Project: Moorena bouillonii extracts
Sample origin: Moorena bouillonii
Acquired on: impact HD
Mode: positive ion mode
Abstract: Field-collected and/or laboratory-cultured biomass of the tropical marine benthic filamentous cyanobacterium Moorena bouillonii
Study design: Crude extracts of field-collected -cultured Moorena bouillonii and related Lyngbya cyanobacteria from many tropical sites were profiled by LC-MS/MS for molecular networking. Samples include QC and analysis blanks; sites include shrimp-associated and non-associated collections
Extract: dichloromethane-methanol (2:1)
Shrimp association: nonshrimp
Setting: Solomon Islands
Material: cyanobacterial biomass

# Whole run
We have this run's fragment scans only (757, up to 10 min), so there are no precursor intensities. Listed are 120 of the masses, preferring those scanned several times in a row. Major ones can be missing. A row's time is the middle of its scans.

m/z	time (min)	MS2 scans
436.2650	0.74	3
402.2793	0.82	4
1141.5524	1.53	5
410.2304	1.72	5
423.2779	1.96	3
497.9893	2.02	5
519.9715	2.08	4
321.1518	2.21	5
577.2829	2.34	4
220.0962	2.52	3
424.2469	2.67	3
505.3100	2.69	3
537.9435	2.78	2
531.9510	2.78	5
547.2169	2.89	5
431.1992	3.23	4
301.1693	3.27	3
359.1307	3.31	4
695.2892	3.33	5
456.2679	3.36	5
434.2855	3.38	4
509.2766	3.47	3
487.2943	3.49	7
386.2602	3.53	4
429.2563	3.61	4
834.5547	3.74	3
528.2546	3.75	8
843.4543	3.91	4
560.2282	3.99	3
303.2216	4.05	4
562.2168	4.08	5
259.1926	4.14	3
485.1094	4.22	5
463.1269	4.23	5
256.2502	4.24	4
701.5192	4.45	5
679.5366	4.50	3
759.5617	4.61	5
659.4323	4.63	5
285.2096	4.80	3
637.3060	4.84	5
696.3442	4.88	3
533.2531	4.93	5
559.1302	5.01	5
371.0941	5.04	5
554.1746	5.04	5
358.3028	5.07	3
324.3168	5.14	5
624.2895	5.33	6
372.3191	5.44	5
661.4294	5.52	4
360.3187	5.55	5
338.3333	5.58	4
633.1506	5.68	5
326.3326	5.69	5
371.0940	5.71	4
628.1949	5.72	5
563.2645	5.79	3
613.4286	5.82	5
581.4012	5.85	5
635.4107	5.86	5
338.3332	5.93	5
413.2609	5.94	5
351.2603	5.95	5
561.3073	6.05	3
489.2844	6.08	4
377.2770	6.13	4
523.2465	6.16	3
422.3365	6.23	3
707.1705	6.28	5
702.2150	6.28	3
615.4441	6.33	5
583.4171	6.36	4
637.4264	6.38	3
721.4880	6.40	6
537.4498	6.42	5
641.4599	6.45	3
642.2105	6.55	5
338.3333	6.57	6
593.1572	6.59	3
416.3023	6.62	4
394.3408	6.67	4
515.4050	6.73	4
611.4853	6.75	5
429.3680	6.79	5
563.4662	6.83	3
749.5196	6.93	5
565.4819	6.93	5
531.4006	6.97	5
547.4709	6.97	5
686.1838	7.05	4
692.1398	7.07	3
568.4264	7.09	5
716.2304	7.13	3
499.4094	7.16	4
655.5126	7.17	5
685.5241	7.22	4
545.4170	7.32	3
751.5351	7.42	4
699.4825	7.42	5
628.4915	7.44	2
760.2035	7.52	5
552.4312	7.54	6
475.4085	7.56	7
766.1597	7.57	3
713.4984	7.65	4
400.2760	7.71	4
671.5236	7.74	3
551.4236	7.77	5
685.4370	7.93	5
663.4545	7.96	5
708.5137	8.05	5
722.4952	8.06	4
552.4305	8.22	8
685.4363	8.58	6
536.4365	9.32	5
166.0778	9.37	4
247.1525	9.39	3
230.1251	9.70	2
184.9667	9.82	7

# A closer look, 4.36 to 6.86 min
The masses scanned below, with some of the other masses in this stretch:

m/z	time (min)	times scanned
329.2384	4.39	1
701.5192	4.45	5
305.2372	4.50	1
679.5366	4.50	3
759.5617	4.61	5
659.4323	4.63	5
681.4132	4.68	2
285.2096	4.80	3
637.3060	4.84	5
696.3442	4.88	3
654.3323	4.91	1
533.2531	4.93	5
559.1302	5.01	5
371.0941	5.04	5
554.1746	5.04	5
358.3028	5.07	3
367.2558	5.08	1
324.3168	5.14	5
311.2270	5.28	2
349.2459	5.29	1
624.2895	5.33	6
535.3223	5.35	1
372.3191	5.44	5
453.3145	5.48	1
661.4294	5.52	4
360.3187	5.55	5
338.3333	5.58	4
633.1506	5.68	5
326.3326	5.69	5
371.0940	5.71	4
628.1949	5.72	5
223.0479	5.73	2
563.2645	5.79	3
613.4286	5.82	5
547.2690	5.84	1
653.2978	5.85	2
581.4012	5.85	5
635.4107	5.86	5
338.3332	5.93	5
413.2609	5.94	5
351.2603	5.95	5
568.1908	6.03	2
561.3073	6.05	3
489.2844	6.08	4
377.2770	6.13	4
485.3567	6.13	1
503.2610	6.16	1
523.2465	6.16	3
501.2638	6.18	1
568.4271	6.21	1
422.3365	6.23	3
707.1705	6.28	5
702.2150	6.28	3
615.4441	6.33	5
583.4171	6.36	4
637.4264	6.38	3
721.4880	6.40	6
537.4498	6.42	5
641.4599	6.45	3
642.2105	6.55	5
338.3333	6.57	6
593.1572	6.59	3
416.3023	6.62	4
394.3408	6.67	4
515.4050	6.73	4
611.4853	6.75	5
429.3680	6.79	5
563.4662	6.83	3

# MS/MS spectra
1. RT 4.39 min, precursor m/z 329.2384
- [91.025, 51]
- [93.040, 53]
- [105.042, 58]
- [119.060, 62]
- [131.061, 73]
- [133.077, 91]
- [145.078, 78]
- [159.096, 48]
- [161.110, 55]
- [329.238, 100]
No annotation.

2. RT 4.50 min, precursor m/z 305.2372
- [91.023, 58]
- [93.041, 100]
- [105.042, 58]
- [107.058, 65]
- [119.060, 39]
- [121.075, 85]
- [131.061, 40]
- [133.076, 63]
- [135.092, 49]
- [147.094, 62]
Not annotated.

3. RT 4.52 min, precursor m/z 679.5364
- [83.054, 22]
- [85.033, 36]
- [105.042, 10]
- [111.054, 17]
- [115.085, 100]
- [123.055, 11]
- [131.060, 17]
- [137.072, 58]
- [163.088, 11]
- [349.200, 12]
Low-mass fragments fit 131.060 C8H7N2+, 123.055 C6H7N2O+.

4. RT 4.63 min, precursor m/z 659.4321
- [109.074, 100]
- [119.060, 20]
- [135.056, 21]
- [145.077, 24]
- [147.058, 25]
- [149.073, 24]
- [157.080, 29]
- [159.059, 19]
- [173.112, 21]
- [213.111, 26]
The ion is C42H59O6+. This ion alone may not settle the call. Some main peaks are unassigned, so the spectrum may be mixed.

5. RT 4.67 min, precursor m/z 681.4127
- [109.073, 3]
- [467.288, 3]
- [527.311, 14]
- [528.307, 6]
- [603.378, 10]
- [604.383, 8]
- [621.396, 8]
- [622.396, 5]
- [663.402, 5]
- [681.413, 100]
Likely Fucoxanthin, CC(=O)OC1CC(C)(C)C(=C=CC(C)=CC=CC(C)=CC=CC=C(C)C=CC=C(C)C(=O)CC23OC2(C)CC(O)CC3(C)C)C(C)(O)C1 (C42H58O6, [M+Na]+).

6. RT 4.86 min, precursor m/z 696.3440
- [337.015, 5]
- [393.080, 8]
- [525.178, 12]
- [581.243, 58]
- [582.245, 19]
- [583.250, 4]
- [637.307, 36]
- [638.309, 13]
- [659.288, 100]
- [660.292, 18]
No confident match or formula.

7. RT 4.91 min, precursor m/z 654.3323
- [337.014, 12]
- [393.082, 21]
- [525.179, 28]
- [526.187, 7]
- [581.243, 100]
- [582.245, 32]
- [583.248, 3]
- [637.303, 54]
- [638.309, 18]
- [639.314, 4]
Ion formula probably C33H54NO8P2+. The call may need more than this one scan. Confidence 0.63.
Possible structures for C33H50O8P2 [M+NH4]+ (probability):
CC(C)(C)c1ccc(OP2(=O)OCC3(CO2)COP(=O)(Oc2ccc(C(C)(C)C)cc2C(C)(C)C)OC3)c(C(C)(C)C)c1: 0.30
something else: 0.70
Assigned peaks:
525.179 C25H35O8P2+
581.243 C29H43O8P2+ (loss of C4H11N)
637.303 C33H51O8P2+ (loss of NH3)

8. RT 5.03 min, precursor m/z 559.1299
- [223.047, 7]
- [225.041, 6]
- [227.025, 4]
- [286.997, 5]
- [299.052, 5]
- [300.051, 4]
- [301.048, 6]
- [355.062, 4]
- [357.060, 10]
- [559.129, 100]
Ion formula probably C26H25ClN6NaO3S+. This scan alone may not settle the call. Confidence 0.74.
Possible structures for C26H25ClN6O3S [M+Na]+ (probability):
N#CCCN(C1CCCC1)S(=O)(=O)c1ccc(Nc2ncc3c(n2)-c2ccc(Cl)cc2NC(=O)C3)cc1: 0.08
[C-]#[N+]CCN(C1CCCC1)S(=O)(=O)c1ccc(Nc2ncc3c(n2)-c2ccc(Cl)cc2NC(=O)C3)cc1: 0.03
something else: 0.89

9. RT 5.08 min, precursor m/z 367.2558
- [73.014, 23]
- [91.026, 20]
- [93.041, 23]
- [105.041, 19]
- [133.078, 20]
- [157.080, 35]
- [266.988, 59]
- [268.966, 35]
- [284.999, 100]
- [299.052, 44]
Not annotated.

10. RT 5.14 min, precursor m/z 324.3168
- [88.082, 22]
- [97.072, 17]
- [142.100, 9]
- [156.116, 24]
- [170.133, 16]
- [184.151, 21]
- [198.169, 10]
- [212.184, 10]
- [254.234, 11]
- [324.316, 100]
No annotation.

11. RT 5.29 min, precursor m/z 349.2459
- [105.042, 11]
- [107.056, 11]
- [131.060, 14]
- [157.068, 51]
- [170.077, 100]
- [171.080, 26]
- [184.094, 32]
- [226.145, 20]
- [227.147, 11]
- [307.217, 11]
Low-mass fragments fit 131.060 C8H7N2+.

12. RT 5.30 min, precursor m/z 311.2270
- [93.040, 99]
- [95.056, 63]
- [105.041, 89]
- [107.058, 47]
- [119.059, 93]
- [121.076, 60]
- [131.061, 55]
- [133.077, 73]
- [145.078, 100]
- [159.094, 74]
Low-mass fragments fit 121.076 C7H9N2+.

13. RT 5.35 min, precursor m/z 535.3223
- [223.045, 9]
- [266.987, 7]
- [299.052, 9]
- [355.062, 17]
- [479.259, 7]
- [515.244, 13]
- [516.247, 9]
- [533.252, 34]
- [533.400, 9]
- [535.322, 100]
Mass differences fit C4H8 to 479.259.

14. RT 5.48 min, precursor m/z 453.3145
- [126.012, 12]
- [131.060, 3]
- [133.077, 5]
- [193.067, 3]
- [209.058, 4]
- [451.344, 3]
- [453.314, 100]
Low-mass fragments fit 133.077 C8H9N2+, 131.060 C8H7N2+.

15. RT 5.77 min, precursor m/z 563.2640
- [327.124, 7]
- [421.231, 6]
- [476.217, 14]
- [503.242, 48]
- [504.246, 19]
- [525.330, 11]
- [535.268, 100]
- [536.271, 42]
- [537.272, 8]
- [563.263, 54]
Mass differences fit CO to 535.268, C2H4O2 to 503.242.

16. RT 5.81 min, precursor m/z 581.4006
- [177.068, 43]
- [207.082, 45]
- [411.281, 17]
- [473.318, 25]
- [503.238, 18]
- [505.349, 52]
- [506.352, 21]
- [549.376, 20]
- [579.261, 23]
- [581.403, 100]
No confident match or formula.

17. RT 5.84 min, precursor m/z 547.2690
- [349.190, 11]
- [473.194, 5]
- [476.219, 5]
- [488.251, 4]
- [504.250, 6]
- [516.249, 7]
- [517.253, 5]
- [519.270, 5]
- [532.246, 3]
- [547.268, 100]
Ion formula probably C31H40NaO7+. This scan alone may not settle the call.

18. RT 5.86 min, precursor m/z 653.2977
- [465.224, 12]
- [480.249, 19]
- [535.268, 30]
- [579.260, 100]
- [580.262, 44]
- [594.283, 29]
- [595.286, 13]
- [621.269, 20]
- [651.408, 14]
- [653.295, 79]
Likely formula C37H40N4O7 ([M+H]+, ion C37H41N4O7+). Confidence 0.77.
Possible structures for C37H40N4O7 [M+H]+ (probability):
C=Cc1c2[nH]c(c1C)C=C1N=C(C(=C(O)C(=O)OC)C3=NC(=CC4=NC(=C2)C(C)=C4CC)C(C)=C3C(=O)OC)C(CCC(=O)OC)C1C: 0.13
something else: 0.87
Assigned peaks:
480.249 C27H34N3O5+
579.260 C34H35N4O5+ (loss of C3H6O2)
621.269 C36H37N4O6+ (loss of CH4O)
653.295 precursor

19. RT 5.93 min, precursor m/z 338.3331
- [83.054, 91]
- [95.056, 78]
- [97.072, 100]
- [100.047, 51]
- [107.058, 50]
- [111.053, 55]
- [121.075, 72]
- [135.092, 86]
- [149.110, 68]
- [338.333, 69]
Unknown.

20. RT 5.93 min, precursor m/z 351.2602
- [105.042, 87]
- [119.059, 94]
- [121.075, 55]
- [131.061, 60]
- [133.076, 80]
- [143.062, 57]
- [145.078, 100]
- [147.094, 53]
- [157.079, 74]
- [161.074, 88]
Low-mass fragments fit 133.076 C8H9N2+, 131.061 C8H7N2+.

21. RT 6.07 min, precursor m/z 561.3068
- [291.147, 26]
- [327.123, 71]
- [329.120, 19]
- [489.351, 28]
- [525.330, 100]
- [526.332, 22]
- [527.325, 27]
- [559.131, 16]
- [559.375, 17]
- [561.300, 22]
Mass differences fit HCl to 525.330.

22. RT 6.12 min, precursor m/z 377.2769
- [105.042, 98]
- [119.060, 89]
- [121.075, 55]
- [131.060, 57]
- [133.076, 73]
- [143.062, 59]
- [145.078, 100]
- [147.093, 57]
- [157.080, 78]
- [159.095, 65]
Low-mass fragments fit 133.076 C8H9N2+, 131.060 C8H7N2+.

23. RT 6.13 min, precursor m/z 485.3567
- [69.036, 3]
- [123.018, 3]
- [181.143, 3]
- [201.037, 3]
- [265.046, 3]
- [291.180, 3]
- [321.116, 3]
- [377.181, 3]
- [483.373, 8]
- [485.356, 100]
Not annotated.

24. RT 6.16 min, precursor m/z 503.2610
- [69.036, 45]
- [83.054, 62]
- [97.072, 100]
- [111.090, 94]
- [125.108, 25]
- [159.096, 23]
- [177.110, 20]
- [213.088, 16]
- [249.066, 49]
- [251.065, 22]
Low-mass fragments fit 125.108 C7H13N2+.

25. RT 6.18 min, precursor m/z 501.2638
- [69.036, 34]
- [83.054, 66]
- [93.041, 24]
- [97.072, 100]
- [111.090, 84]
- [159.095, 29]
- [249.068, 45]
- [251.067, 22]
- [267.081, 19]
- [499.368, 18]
No annotation.

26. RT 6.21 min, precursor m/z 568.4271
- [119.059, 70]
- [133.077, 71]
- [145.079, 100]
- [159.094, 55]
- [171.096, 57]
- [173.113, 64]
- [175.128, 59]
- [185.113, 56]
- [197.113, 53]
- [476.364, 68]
Low-mass fragments fit 133.077 C8H9N2+.

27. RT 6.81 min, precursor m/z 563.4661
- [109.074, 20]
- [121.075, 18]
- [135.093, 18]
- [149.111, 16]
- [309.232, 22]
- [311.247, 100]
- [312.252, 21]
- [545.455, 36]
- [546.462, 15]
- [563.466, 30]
Mass differences fit H2O to 545.455. Low-mass fragments fit 121.075 C7H9N2+.

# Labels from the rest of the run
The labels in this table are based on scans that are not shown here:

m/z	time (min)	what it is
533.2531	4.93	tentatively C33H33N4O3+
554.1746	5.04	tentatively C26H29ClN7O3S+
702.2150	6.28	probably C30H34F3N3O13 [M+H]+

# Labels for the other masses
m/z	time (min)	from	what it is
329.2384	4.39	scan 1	not assigned
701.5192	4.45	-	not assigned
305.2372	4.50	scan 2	not assigned
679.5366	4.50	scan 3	not assigned
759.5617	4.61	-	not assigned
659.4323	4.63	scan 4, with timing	probably [M+H]+ of the molecule that gives 681.4132 (likely Fucoxanthin)
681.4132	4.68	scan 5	likely Fucoxanthin, C42H58O6 [M+Na]+
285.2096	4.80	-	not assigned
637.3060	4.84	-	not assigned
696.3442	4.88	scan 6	not assigned
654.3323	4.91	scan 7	tentatively C33H54NO8P2+
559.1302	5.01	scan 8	tentatively C26H25ClN6NaO3S+
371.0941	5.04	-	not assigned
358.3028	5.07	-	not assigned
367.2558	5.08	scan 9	not assigned
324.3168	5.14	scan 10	not assigned
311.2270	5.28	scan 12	not assigned
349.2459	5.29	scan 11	not assigned
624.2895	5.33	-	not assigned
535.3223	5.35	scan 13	not assigned
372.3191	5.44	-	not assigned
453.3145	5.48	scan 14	not assigned
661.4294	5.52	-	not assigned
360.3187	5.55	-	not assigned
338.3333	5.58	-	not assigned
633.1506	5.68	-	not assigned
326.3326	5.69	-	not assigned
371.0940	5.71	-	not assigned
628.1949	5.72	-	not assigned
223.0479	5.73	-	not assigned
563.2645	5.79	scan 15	not assigned
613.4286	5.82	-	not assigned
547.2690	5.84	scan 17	tentatively C31H40NaO7+
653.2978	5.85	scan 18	probably C37H40N4O7 [M+H]+
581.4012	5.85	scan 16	not assigned
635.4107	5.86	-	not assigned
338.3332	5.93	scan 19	not assigned
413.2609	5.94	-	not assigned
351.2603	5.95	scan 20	not assigned
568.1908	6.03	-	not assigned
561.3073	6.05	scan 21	not assigned
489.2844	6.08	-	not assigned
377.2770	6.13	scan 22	not assigned
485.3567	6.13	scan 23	not assigned
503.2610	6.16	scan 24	not assigned
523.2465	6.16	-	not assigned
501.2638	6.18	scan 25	not assigned
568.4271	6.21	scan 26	not assigned
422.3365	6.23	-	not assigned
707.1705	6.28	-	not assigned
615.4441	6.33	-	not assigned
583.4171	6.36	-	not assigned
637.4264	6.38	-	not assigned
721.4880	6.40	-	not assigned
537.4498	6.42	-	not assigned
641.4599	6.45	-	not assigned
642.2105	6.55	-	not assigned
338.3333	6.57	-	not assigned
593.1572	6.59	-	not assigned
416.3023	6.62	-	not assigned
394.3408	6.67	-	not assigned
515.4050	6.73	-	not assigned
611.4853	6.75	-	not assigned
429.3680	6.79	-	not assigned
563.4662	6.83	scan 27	not assigned

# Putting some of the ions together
- At 4.68 min, 2 masses probably come from one molecule, likely Fucoxanthin (C42H58O6): 681.4132 [M+Na]+ and 659.4323 [M+H]+.